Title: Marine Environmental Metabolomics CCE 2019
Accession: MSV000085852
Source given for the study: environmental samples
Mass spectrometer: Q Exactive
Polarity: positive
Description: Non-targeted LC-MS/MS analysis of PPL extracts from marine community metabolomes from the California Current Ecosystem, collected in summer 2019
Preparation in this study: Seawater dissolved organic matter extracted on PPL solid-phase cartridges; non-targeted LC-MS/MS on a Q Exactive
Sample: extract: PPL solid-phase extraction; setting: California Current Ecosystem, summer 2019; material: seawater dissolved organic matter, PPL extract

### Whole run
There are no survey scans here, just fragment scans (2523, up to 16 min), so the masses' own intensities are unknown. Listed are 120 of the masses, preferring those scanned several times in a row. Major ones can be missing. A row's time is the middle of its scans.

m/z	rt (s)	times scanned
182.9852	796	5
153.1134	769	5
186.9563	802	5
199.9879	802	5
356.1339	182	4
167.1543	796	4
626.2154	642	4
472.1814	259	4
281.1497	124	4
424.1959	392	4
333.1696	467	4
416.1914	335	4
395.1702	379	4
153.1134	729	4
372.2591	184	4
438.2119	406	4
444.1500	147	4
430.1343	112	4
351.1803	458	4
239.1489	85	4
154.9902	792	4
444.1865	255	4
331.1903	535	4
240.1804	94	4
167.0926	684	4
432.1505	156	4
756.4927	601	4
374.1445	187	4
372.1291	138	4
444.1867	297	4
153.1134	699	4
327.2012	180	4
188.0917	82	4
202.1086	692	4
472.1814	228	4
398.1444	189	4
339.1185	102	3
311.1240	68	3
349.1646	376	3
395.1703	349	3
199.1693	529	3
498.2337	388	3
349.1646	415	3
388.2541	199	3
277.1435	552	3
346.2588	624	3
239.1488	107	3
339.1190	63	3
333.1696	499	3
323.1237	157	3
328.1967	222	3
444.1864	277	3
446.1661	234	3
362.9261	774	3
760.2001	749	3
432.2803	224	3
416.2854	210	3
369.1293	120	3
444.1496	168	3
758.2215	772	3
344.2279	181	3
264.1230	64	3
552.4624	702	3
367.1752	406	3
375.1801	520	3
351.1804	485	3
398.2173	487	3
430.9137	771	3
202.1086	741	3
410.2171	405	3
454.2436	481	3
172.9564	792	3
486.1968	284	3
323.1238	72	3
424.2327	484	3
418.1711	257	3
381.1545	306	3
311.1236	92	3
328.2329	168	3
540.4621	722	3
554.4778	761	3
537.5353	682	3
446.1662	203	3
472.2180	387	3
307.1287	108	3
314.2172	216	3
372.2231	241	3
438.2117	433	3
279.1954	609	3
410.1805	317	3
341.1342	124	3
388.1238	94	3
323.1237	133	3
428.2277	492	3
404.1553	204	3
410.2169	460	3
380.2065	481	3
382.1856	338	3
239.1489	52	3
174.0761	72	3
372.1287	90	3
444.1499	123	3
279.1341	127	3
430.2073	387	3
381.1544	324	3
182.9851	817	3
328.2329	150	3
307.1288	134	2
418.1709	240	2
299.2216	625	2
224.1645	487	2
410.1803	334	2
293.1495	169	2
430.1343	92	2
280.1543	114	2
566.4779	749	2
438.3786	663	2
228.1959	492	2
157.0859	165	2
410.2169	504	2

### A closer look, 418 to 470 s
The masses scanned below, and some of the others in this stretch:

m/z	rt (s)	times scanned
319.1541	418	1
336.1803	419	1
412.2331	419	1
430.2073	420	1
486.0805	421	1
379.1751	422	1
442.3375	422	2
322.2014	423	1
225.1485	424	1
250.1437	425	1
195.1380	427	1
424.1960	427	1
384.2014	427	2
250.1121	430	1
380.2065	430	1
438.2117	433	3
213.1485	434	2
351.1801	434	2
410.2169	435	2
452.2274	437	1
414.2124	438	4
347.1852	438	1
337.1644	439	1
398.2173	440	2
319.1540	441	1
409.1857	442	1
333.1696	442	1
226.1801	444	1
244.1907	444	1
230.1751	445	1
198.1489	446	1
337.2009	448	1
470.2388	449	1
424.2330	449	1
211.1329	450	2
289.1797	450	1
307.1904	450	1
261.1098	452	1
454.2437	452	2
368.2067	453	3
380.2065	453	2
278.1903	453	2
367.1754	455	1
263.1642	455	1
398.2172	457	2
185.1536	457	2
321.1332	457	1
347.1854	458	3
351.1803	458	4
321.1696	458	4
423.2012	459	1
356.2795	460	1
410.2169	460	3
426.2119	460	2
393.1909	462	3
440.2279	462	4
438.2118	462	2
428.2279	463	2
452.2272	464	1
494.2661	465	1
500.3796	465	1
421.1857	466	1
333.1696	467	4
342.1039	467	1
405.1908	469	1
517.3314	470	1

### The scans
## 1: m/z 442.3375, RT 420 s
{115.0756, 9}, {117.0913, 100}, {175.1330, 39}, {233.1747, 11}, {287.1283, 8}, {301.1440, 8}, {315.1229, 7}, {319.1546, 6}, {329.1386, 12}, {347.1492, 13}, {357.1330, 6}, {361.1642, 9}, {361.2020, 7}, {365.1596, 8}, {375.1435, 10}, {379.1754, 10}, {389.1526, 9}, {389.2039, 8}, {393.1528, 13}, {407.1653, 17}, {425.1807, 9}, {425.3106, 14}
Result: Likely PPG (7), CC(O)COC(C)COC(C)COC(C)COC(C)COC(C)COC(C)CO or a close isomer (C21H44O8, [M+NH4]+).
Structure candidates for C21H44O8 [M+NH4]+, most likely first: PPG (7), CC(O)COC(C)COC(C)COC(C)COC(C)COC(C)COC(C)CO (0.16); other (0.84)
Annotated peaks: 115.0756 = C6H11O2+; 117.0913 = C6H13O2+; 175.1330 = C9H19O3+; 233.1747 = C12H25O4+

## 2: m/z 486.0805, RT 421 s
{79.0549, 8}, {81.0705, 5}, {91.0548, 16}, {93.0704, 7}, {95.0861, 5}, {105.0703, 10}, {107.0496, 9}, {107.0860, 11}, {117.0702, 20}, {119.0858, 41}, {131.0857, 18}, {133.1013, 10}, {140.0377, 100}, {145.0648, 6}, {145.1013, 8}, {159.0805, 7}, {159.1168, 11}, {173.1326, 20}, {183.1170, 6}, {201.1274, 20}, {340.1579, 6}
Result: Low-mass fragments fit 173.1326 C13H17+, 159.0805 C11H11O+, 145.1013 C11H13+, 133.1013 C10H13+, 131.0857 C10H11+, 119.0858 C9H11+, 117.0702 C9H9+, 107.0860 C8H11+, 107.0496 C7H7O+, 105.0703 C8H9+, 95.0861 C7H11+, 93.0704 C7H9+, 91.0548 C7H7+, 79.0549 C6H7+. Possible markers: 91.0548 (benzyl or tropylium). No formula scored well. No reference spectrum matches.

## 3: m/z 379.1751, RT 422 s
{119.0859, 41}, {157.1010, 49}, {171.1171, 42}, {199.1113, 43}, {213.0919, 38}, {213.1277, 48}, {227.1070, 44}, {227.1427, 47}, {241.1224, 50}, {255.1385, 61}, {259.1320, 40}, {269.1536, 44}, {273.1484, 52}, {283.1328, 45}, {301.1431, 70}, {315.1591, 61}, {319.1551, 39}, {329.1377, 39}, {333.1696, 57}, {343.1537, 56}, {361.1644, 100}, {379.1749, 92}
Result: C20H27O7+; most likely C20H26O7 as [M+H]+. No structure assigned.
Annotated peaks: 119.0859 = C9H11+; 157.1010 = C12H13+; 171.1171 = C13H15+; 213.0919 = C14H13O2+; 213.1277 = C15H17O+; 227.1070 = C15H15O2+; 241.1224 = C16H17O2+; 255.1385 = C17H19O2+; 269.1536 = C18H21O2+; 319.1551 = C18H23O5+; 379.1749 = C20H27O7+ precursor

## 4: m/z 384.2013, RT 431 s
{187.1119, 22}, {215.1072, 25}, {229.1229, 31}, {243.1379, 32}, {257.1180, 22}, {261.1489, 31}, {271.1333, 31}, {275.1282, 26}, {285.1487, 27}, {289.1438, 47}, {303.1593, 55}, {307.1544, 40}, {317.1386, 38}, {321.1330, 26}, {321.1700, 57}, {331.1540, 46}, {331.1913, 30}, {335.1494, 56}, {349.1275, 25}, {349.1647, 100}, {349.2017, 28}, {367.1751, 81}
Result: C19H30NO7+; most likely C19H26O7 as [M+NH4]+. No structure assigned.
Annotated peaks: 187.1119 = C13H15O+; 243.1379 = C16H19O2+; 257.1180 = C16H17O3+; 261.1489 = C16H21O3+; 271.1333 = C17H19O3+; 275.1282 = C16H19O4+; 285.1487 = C18H21O3+; 289.1438 = C17H21O4+; 303.1593 = C18H23O4+; 307.1544 = C17H23O5+; 317.1386 = C18H21O5+; 321.1700 = C18H25O5+; 335.1494 = C18H23O6+; 349.1647 = C19H25O6+

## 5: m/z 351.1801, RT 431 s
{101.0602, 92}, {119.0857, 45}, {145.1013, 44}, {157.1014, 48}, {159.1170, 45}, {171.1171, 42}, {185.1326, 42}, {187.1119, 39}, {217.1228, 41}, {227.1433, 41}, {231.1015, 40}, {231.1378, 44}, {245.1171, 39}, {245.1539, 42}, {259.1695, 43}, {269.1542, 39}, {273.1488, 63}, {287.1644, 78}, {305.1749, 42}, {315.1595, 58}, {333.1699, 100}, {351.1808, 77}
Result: Composition C19H27O6+; not identified further.
Annotated peaks: 101.0602 = C5H9O2+; 119.0857 = C9H11+; 145.1013 = C11H13+; 157.1014 = C12H13+; 159.1170 = C12H15+; 171.1171 = C13H15+; 185.1326 = C14H17+; 187.1119 = C13H15O+; 217.1228 = C14H17O2+; 227.1433 = C16H19O+; 231.1015 = C14H15O3+; 231.1378 = C15H19O2+; 245.1171 = C15H17O3+; 245.1539 = C16H21O2+; 259.1695 = C17H23O2+; 269.1542 = C18H21O2+; 273.1488 = C17H21O3+; 287.1644 = C18H23O3+; 305.1749 = C18H25O4+; 315.1595 = C19H23O4+; 333.1699 = C19H25O5+; 351.1808 = C19H27O6+ precursor

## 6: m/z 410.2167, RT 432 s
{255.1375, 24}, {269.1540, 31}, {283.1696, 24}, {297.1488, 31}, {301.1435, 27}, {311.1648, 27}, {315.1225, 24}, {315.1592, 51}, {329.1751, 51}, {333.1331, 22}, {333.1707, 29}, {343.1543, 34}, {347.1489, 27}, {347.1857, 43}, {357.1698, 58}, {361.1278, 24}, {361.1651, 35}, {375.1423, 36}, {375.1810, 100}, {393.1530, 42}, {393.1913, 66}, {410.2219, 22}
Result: C21H32NO7+; most likely C21H28O7 as [M+NH4]+. No structure assigned.
Annotated peaks: 269.1540 = C18H21O2+; 283.1696 = C19H23O2+; 297.1488 = C19H21O3+; 301.1435 = C18H21O4+; 311.1648 = C20H23O3+; 315.1592 = C19H23O4+; 329.1751 = C20H25O4+; 333.1707 = C19H25O5+; 343.1543 = C20H23O5+; 347.1857 = C20H27O5+; 357.1698 = C21H25O5+; 361.1651 = C20H25O6+; 375.1810 = C21H27O6+; 393.1913 = C21H29O7+; 410.2219 = C21H32NO7+ precursor

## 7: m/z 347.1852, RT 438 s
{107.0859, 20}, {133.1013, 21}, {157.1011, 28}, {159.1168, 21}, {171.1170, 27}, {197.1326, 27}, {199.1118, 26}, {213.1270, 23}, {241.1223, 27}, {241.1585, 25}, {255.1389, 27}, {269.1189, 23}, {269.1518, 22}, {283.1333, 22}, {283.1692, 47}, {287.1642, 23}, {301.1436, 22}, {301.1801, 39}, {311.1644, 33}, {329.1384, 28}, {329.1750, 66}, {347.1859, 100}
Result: Composition C20H27O5+; not identified further.
Annotated peaks: 107.0859 = C8H11+; 133.1013 = C10H13+; 157.1011 = C12H13+; 159.1168 = C12H15+; 171.1170 = C13H15+; 197.1326 = C15H17+; 199.1118 = C14H15O+; 241.1223 = C16H17O2+; 255.1389 = C17H19O2+; 269.1189 = C17H17O3+; 283.1333 = C18H19O3+; 287.1642 = C18H23O3+; 301.1436 = C18H21O4+; 301.1801 = C19H25O3+; 311.1644 = C20H23O3+; 329.1750 = C20H25O4+; 347.1859 = C20H27O5+ precursor

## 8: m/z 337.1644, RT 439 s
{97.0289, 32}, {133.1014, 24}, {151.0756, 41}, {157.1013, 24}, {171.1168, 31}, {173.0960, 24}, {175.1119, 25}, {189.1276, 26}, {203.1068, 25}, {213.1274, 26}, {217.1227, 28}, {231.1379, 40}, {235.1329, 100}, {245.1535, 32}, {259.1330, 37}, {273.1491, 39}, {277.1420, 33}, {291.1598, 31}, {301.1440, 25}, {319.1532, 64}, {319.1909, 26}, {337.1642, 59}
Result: Composition C18H25O6+; not identified further.
Annotated peaks: 97.0289 = C5H5O2+; 133.1014 = C10H13+; 151.0756 = C9H11O2+; 157.1013 = C12H13+; 171.1168 = C13H15+; 173.0960 = C12H13O+; 175.1119 = C12H15O+; 189.1276 = C13H17O+; 203.1068 = C13H15O2+; 213.1274 = C15H17O+; 217.1227 = C14H17O2+; 231.1379 = C15H19O2+; 235.1329 = C14H19O3+; 245.1535 = C16H21O2+; 259.1330 = C16H19O3+; 273.1491 = C17H21O3+; 291.1598 = C17H23O4+; 301.1440 = C18H21O4+; 337.1642 = C18H25O6+ precursor

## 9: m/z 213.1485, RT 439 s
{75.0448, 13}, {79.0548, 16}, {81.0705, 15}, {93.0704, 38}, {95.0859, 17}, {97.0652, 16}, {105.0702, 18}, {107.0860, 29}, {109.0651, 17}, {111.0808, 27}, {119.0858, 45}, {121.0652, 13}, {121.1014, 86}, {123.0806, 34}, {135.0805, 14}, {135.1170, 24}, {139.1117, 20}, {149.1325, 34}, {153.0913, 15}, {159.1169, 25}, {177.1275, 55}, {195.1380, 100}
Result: Composition C12H21O3+; not identified further.
Annotated peaks: 75.0448 = C3H7O2+; 79.0548 = C6H7+; 81.0705 = C6H9+; 93.0704 = C7H9+; 95.0859 = C7H11+; 97.0652 = C6H9O+; 105.0702 = C8H9+; 107.0860 = C8H11+; 109.0651 = C7H9O+; 111.0808 = C7H11O+; 119.0858 = C9H11+; 121.1014 = C9H13+; 123.0806 = C8H11O+; 135.0805 = C9H11O+; 135.1170 = C10H15+; 139.1117 = C9H15O+; 149.1325 = C11H17+; 153.0913 = C9H13O2+; 159.1169 = C12H15+; 177.1275 = C12H17O+; 195.1380 = C12H19O2+

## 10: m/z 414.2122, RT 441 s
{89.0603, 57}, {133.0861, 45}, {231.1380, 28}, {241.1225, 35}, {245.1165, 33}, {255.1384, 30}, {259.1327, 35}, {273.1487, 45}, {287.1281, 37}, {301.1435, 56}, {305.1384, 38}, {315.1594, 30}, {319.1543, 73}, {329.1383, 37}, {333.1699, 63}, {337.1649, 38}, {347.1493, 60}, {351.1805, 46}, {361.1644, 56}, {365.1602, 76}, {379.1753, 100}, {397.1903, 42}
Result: C20H32NO8+; most likely C20H28O8 as [M+NH4]+. No structure assigned.
Annotated peaks: 89.0603 = C4H9O2+; 133.0861 = C6H13O3+; 231.1380 = C15H19O2+; 255.1384 = C17H19O2+; 273.1487 = C17H21O3+; 287.1281 = C17H19O4+; 301.1435 = C18H21O4+; 315.1594 = C19H23O4+; 319.1543 = C18H23O5+; 333.1699 = C19H25O5+; 337.1649 = C18H25O6+; 347.1493 = C19H23O6+; 351.1805 = C19H27O6+; 365.1602 = C19H25O7+; 379.1753 = C20H27O7+

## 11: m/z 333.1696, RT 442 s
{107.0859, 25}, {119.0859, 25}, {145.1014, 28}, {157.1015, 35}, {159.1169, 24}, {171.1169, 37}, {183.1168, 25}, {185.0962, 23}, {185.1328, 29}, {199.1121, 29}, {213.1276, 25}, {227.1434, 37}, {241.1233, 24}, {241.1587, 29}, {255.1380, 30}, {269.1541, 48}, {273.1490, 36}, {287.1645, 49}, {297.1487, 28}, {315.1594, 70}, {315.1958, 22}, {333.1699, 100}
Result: Composition C19H25O5+; not identified further.
Annotated peaks: 107.0859 = C8H11+; 119.0859 = C9H11+; 145.1014 = C11H13+; 157.1015 = C12H13+; 159.1169 = C12H15+; 171.1169 = C13H15+; 183.1168 = C14H15+; 185.0962 = C13H13O+; 185.1328 = C14H17+; 199.1121 = C14H15O+; 213.1276 = C15H17O+; 227.1434 = C16H19O+; 241.1233 = C16H17O2+; 241.1587 = C17H21O+; 255.1380 = C17H19O2+; 269.1541 = C18H21O2+; 273.1490 = C17H21O3+; 287.1645 = C18H23O3+; 297.1487 = C19H21O3+; 315.1594 = C19H23O4+; 333.1699 = C19H25O5+ precursor

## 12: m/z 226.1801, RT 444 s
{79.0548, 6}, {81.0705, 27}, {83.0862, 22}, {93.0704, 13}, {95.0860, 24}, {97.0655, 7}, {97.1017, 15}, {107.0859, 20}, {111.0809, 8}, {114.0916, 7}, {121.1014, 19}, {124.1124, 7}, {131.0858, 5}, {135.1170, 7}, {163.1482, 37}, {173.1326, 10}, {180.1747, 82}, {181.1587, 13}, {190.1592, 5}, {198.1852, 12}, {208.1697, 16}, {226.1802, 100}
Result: Composition C13H24NO2+; not identified further.
Structure candidates, most likely first: 13-amino-13-oxotridecanoic acid, NC(=O)CCCCCCCCCCCC(=O)O as [M+H-H2O]+ (in silico) (0.09); azacyclotetradecane-2,14-dione, O=C1CCCCCCCCCCCC(=O)N1 as [M+H]+ (0.03); 12-(methylamino)-12-oxododecanoic acid, CNC(=O)CCCCCCCCCCC(=O)O as [M+H-H2O]+ (0.03); other (0.85)
Annotated peaks: 79.0548 = C6H7+; 81.0705 = C6H9+; 83.0862 = C6H11+; 93.0704 = C7H9+; 95.0860 = C7H11+; 97.0655 = C6H9O+; 97.1017 = C7H13+; 107.0859 = C8H11+; 111.0809 = C7H11O+; 114.0916 = C6H12NO+; 121.1014 = C9H13+; 124.1124 = C8H14N+; 131.0858 = C10H11+; 135.1170 = C10H15+; 163.1482 = C12H19+; 173.1326 = C13H17+; 180.1747 = C12H22N+; 181.1587 = C12H21O+; 190.1592 = C13H20N+; 198.1852 = C12H24NO+; 208.1697 = C13H22NO+; 226.1802 = C13H24NO2+ precursor

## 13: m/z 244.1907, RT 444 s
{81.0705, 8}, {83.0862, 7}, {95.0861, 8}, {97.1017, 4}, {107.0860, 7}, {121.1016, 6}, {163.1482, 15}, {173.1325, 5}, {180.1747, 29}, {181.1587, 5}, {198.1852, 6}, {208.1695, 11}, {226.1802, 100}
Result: C13H26NO3+; most likely C13H25NO3 as [M+H]+. No structure assigned.
Structure candidates for C13H25NO3 [M+H]+, most likely first: 13-amino-13-oxotridecanoic acid, NC(=O)CCCCCCCCCCCC(=O)O (in silico) (0.21); other (0.79)
Annotated peaks: 81.0705 = C6H9+; 83.0862 = C6H11+; 95.0861 = C7H11+; 97.1017 = C7H13+; 107.0860 = C8H11+; 121.1016 = C9H13+; 163.1482 = C12H19+; 173.1325 = C13H17+; 180.1747 = C12H22N+; 181.1587 = C12H21O+; 198.1852 = C12H24NO+; 208.1695 = C13H22NO+; 226.1802 = C13H24NO2+

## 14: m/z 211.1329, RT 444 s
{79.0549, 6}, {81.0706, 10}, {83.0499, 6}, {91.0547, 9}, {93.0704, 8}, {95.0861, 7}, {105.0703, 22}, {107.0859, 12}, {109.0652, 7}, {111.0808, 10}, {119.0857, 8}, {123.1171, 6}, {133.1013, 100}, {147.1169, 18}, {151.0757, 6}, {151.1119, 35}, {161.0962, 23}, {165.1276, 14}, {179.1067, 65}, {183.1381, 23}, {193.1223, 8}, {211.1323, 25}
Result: Composition C12H19O3+; not identified further.
Annotated peaks: 79.0549 = C6H7+; 81.0706 = C6H9+; 83.0499 = C5H7O+; 91.0547 = C7H7+; 93.0704 = C7H9+; 95.0861 = C7H11+; 105.0703 = C8H9+; 107.0859 = C8H11+; 109.0652 = C7H9O+; 111.0808 = C7H11O+; 119.0857 = C9H11+; 123.1171 = C9H15+; 133.1013 = C10H13+; 147.1169 = C11H15+; 151.0757 = C9H11O2+; 151.1119 = C10H15O+; 161.0962 = C11H13O+; 165.1276 = C11H17O+; 179.1067 = C11H15O2+; 183.1381 = C11H19O2+; 193.1223 = C12H17O2+; 211.1323 = C12H19O3+ precursor

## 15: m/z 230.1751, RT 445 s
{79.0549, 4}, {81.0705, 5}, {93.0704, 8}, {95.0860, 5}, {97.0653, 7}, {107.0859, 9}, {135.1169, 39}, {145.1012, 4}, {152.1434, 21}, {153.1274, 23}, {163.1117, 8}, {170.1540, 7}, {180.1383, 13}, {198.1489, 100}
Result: C12H24NO3+; most likely C12H23NO3 as [M+H]+. No structure assigned.
Annotated peaks: 79.0549 = C6H7+; 81.0705 = C6H9+; 93.0704 = C7H9+; 95.0860 = C7H11+; 97.0653 = C6H9O+; 107.0859 = C8H11+; 135.1169 = C10H15+; 145.1012 = C11H13+; 152.1434 = C10H18N+; 153.1274 = C10H17O+; 163.1117 = C11H15O+; 170.1540 = C10H20NO+; 180.1383 = C11H18NO+; 198.1489 = C11H20NO2+

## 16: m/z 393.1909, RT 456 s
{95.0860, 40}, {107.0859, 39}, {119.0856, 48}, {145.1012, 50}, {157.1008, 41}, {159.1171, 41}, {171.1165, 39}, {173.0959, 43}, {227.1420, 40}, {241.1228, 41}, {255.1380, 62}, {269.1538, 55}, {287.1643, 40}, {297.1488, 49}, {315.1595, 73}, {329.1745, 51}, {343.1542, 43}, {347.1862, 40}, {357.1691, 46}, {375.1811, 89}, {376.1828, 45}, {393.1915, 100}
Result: C21H29O7+; most likely C21H28O7 as [M+H]+. No structure assigned.
Annotated peaks: 95.0860 = C7H11+; 107.0859 = C8H11+; 119.0856 = C9H11+; 145.1012 = C11H13+; 157.1008 = C12H13+; 159.1171 = C12H15+; 171.1165 = C13H15+; 173.0959 = C12H13O+; 241.1228 = C16H17O2+; 255.1380 = C17H19O2+; 269.1538 = C18H21O2+; 287.1643 = C18H23O3+; 297.1488 = C19H21O3+; 315.1595 = C19H23O4+; 343.1542 = C20H23O5+; 347.1862 = C20H27O5+; 375.1811 = C21H27O6+; 393.1915 = C21H29O7+ precursor

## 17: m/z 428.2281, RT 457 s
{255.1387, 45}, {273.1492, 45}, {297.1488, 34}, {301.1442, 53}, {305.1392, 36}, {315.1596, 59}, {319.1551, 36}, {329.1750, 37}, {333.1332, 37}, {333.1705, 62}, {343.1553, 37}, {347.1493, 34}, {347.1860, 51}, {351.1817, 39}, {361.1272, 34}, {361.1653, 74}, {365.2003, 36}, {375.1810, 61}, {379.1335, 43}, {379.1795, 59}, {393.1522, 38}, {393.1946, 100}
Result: C21H34NO8+; most likely C21H30O8 as [M+NH4]+. No structure assigned.
Annotated peaks: 297.1488 = C19H21O3+; 301.1442 = C18H21O4+; 315.1596 = C19H23O4+; 319.1551 = C18H23O5+; 329.1750 = C20H25O4+; 333.1705 = C19H25O5+; 343.1553 = C20H23O5+; 347.1493 = C19H23O6+; 347.1860 = C20H27O5+; 351.1817 = C19H27O6+; 361.1653 = C20H25O6+; 375.1810 = C21H27O6+

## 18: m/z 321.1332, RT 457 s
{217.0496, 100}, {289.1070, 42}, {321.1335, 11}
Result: C17H21O6+; most likely C17H20O6 as [M+H]+. No structure assigned.
Annotated peaks: 217.0496 = C12H9O4+; 321.1335 = C17H21O6+ precursor

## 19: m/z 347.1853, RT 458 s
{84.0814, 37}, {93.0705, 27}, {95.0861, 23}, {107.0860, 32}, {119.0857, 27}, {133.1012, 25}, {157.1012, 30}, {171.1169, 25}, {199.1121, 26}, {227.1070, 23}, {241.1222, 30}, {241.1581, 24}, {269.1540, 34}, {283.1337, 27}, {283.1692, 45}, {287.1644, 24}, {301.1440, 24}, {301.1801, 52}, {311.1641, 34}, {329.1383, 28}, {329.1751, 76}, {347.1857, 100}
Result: Mass differences fit H2O to 329.1751, 2 H2O to 311.1641, CH2O2 to 301.1801, CH2O2 + H2O to 283.1692. Low-mass fragments fit 171.1169 C13H15+, 157.1012 C12H13+, 133.1012 C10H13+, 119.0857 C9H11+, 107.0860 C8H11+, 95.0861 C7H11+, 93.0705 C7H9+, 84.0814 C5H10N+. Possible markers: 84.0814 (lysine or pipecolate immonium). No formula scored well. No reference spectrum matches.

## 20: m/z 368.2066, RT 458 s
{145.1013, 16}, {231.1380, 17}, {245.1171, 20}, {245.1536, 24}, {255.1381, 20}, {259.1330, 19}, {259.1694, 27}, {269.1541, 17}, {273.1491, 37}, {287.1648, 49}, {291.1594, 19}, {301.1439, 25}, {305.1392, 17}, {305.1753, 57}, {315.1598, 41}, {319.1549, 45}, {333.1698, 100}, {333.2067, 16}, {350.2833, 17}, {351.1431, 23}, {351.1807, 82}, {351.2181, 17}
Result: C19H30NO6+; most likely C19H26O6 as [M+NH4]+. No structure assigned.
Annotated peaks: 145.1013 = C11H13+; 231.1380 = C15H19O2+; 245.1536 = C16H21O2+; 255.1381 = C17H19O2+; 259.1330 = C16H19O3+; 259.1694 = C17H23O2+; 269.1541 = C18H21O2+; 273.1491 = C17H21O3+; 287.1648 = C18H23O3+; 291.1594 = C17H23O4+; 301.1439 = C18H21O4+; 305.1392 = C17H21O5+; 305.1753 = C18H25O4+; 315.1598 = C19H23O4+; 319.1549 = C18H23O5+; 351.1807 = C19H27O6+

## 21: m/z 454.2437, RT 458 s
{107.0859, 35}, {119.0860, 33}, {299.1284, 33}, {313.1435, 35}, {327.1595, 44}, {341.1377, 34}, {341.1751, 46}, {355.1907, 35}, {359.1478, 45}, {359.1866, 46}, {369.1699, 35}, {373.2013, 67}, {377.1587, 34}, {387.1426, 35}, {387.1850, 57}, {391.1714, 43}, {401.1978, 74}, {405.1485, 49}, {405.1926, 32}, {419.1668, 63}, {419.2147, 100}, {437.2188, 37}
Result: Composition C23H36NO8+; not identified further.

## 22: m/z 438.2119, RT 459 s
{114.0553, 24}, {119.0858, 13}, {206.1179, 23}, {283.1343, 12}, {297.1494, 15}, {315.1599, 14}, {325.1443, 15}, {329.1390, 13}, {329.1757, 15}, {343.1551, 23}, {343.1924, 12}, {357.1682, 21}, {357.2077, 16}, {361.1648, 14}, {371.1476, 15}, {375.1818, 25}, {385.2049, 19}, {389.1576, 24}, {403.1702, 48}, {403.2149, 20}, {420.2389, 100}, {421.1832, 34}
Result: Composition C22H32NO8+; not identified further.

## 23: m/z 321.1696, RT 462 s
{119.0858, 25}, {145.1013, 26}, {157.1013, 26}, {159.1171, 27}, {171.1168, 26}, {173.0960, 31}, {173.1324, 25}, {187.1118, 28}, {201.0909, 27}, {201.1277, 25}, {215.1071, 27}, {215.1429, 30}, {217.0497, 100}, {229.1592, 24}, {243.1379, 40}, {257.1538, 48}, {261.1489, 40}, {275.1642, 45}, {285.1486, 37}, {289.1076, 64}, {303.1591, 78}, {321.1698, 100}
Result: C18H25O5+; most likely C18H24O5 as [M+H]+. No structure assigned.
Annotated peaks: 119.0858 = C9H11+; 145.1013 = C11H13+; 157.1013 = C12H13+; 159.1171 = C12H15+; 171.1168 = C13H15+; 173.0960 = C12H13O+; 173.1324 = C13H17+; 187.1118 = C13H15O+; 201.0909 = C13H13O2+; 201.1277 = C14H17O+; 215.1071 = C14H15O2+; 215.1429 = C15H19O+; 229.1592 = C16H21O+; 243.1379 = C16H19O2+; 257.1538 = C17H21O2+; 261.1489 = C16H21O3+; 275.1642 = C17H23O3+; 285.1486 = C18H21O3+; 303.1591 = C18H23O4+; 321.1698 = C18H25O5+ precursor

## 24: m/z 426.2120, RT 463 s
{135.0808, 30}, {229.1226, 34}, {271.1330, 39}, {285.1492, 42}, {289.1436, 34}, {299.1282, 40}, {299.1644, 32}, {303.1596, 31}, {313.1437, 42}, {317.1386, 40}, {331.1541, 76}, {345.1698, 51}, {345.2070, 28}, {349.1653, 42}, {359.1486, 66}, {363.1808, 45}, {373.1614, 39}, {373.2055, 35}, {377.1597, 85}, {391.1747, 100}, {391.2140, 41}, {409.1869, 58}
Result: C21H32NO8+; most likely C21H28O8 as [M+NH4]+. No structure assigned.
Annotated peaks: 135.0808 = C9H11O+; 229.1226 = C15H17O2+; 285.1492 = C18H21O3+; 289.1436 = C17H21O4+; 299.1282 = C18H19O4+; 299.1644 = C19H23O3+; 303.1596 = C18H23O4+; 313.1437 = C19H21O4+; 317.1386 = C18H21O5+; 349.1653 = C19H25O6+; 363.1808 = C20H27O6+; 377.1597 = C20H25O7+; 409.1869 = C21H29O8+

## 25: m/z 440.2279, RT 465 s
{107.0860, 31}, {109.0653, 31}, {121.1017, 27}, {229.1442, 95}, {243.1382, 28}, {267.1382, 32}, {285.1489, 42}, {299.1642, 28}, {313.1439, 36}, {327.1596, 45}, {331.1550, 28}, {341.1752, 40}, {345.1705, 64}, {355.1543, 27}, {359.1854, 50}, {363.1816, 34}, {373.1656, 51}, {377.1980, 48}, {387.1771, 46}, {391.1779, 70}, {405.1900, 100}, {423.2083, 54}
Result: Composition C22H34NO8+; not identified further.
Annotated peaks: 107.0860 = C8H11+; 109.0653 = C7H9O+; 121.1017 = C9H13+; 229.1442 = C12H21O4+; 243.1382 = C16H19O2+; 313.1439 = C19H21O4+; 327.1596 = C20H23O4+; 331.1550 = C19H23O5+; 341.1752 = C21H25O4+; 345.1705 = C20H25O5+; 355.1543 = C21H23O5+; 363.1816 = C20H27O6+; 373.1656 = C21H25O6+; 377.1980 = C21H29O6+

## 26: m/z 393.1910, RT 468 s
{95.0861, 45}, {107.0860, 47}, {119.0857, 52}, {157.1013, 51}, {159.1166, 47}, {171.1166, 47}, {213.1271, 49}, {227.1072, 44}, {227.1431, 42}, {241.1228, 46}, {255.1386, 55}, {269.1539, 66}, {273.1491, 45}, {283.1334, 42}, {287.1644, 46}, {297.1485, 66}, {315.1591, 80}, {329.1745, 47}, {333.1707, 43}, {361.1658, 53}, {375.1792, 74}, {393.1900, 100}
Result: C21H29O7+; most likely C21H28O7 as [M+H]+. No structure assigned.
Annotated peaks: 95.0861 = C7H11+; 107.0860 = C8H11+; 119.0857 = C9H11+; 157.1013 = C12H13+; 159.1166 = C12H15+; 171.1166 = C13H15+; 227.1072 = C15H15O2+; 227.1431 = C16H19O+; 241.1228 = C16H17O2+; 255.1386 = C17H19O2+; 269.1539 = C18H21O2+; 273.1491 = C17H21O3+; 283.1334 = C18H19O3+; 287.1644 = C18H23O3+; 333.1707 = C19H25O5+; 361.1658 = C20H25O6+; 393.1900 = C21H29O7+ precursor

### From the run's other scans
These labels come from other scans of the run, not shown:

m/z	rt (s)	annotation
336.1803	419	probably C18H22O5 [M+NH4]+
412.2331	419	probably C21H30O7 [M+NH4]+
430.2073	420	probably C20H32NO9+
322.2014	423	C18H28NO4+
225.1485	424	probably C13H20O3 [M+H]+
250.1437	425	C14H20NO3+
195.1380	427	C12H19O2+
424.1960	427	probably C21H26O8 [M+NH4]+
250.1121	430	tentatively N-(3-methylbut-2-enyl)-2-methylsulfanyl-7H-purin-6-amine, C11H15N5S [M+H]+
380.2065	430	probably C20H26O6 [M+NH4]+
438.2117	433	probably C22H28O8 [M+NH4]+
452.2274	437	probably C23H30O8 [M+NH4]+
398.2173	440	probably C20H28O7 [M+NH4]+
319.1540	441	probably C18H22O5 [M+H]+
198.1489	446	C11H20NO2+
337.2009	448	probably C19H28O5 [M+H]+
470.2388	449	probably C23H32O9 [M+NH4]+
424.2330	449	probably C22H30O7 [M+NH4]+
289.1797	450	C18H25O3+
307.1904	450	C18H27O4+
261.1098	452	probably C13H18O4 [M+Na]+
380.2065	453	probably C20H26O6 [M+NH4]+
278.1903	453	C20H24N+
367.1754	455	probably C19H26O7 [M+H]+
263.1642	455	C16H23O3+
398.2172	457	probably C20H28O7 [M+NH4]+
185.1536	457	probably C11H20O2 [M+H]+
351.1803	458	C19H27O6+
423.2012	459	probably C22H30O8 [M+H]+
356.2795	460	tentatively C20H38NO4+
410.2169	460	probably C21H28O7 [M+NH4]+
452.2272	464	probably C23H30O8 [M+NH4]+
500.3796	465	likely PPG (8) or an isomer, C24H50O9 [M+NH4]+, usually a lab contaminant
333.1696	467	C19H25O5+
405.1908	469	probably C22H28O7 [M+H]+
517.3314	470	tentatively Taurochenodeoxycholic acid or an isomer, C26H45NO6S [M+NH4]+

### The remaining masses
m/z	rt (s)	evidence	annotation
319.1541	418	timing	probably [M+H]+ of the molecule that gives 336.1803 (C18H22O5)
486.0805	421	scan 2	unknown
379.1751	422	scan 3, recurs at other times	probably C20H26O7 [M+H]+ (perhaps background, or a peak's tail)
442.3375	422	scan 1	likely PPG (7) or an isomer, C21H44O8 [M+NH4]+, usually a lab contaminant
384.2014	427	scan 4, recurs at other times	probably C19H26O7 [M+NH4]+ (perhaps background, or a peak's tail)
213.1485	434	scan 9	C12H21O3+
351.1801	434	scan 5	C19H27O6+
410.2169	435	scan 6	probably C21H28O7 [M+NH4]+
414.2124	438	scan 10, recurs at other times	probably C20H28O8 [M+NH4]+ (perhaps background, or a peak's tail)
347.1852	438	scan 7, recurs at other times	C20H27O5+ (perhaps background, or a peak's tail)
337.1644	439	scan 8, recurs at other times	C18H25O6+ (perhaps background, or a peak's tail)
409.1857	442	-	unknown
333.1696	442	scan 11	C19H25O5+
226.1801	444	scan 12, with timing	probably [M+H-H2O]+ of the molecule that gives 244.1907 (C13H25NO3)
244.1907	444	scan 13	probably C13H25NO3 [M+H]+
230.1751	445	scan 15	probably C12H23NO3 [M+H]+
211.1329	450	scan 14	C12H19O3+
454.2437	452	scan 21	probably C23H36NO8+
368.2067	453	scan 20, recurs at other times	probably C19H26O6 [M+NH4]+ (perhaps background, or a peak's tail)
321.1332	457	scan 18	probably C17H20O6 [M+H]+
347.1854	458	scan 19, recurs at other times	unknown (perhaps background, or a peak's tail)
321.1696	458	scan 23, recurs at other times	probably C18H24O5 [M+H]+ (perhaps background, or a peak's tail)
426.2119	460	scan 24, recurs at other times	probably C21H28O8 [M+NH4]+ (perhaps background, or a peak's tail)
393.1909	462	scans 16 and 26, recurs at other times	probably C21H28O7 [M+H]+ (perhaps background, or a peak's tail)
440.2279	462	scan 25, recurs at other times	C22H34NO8+ (perhaps background, or a peak's tail)
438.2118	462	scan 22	probably C22H32NO8+
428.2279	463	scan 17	probably C21H30O8 [M+NH4]+
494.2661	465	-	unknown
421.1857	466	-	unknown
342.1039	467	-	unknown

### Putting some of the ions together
- At 419 s, 2 masses probably come from one molecule, C18H22O5: 336.1803 [M+NH4]+ and 319.1541 [M+H]+.
- At 444 s, 2 masses probably come from one molecule, C13H25NO3: 244.1907 [M+H]+ and 226.1801 [M+H-H2O]+.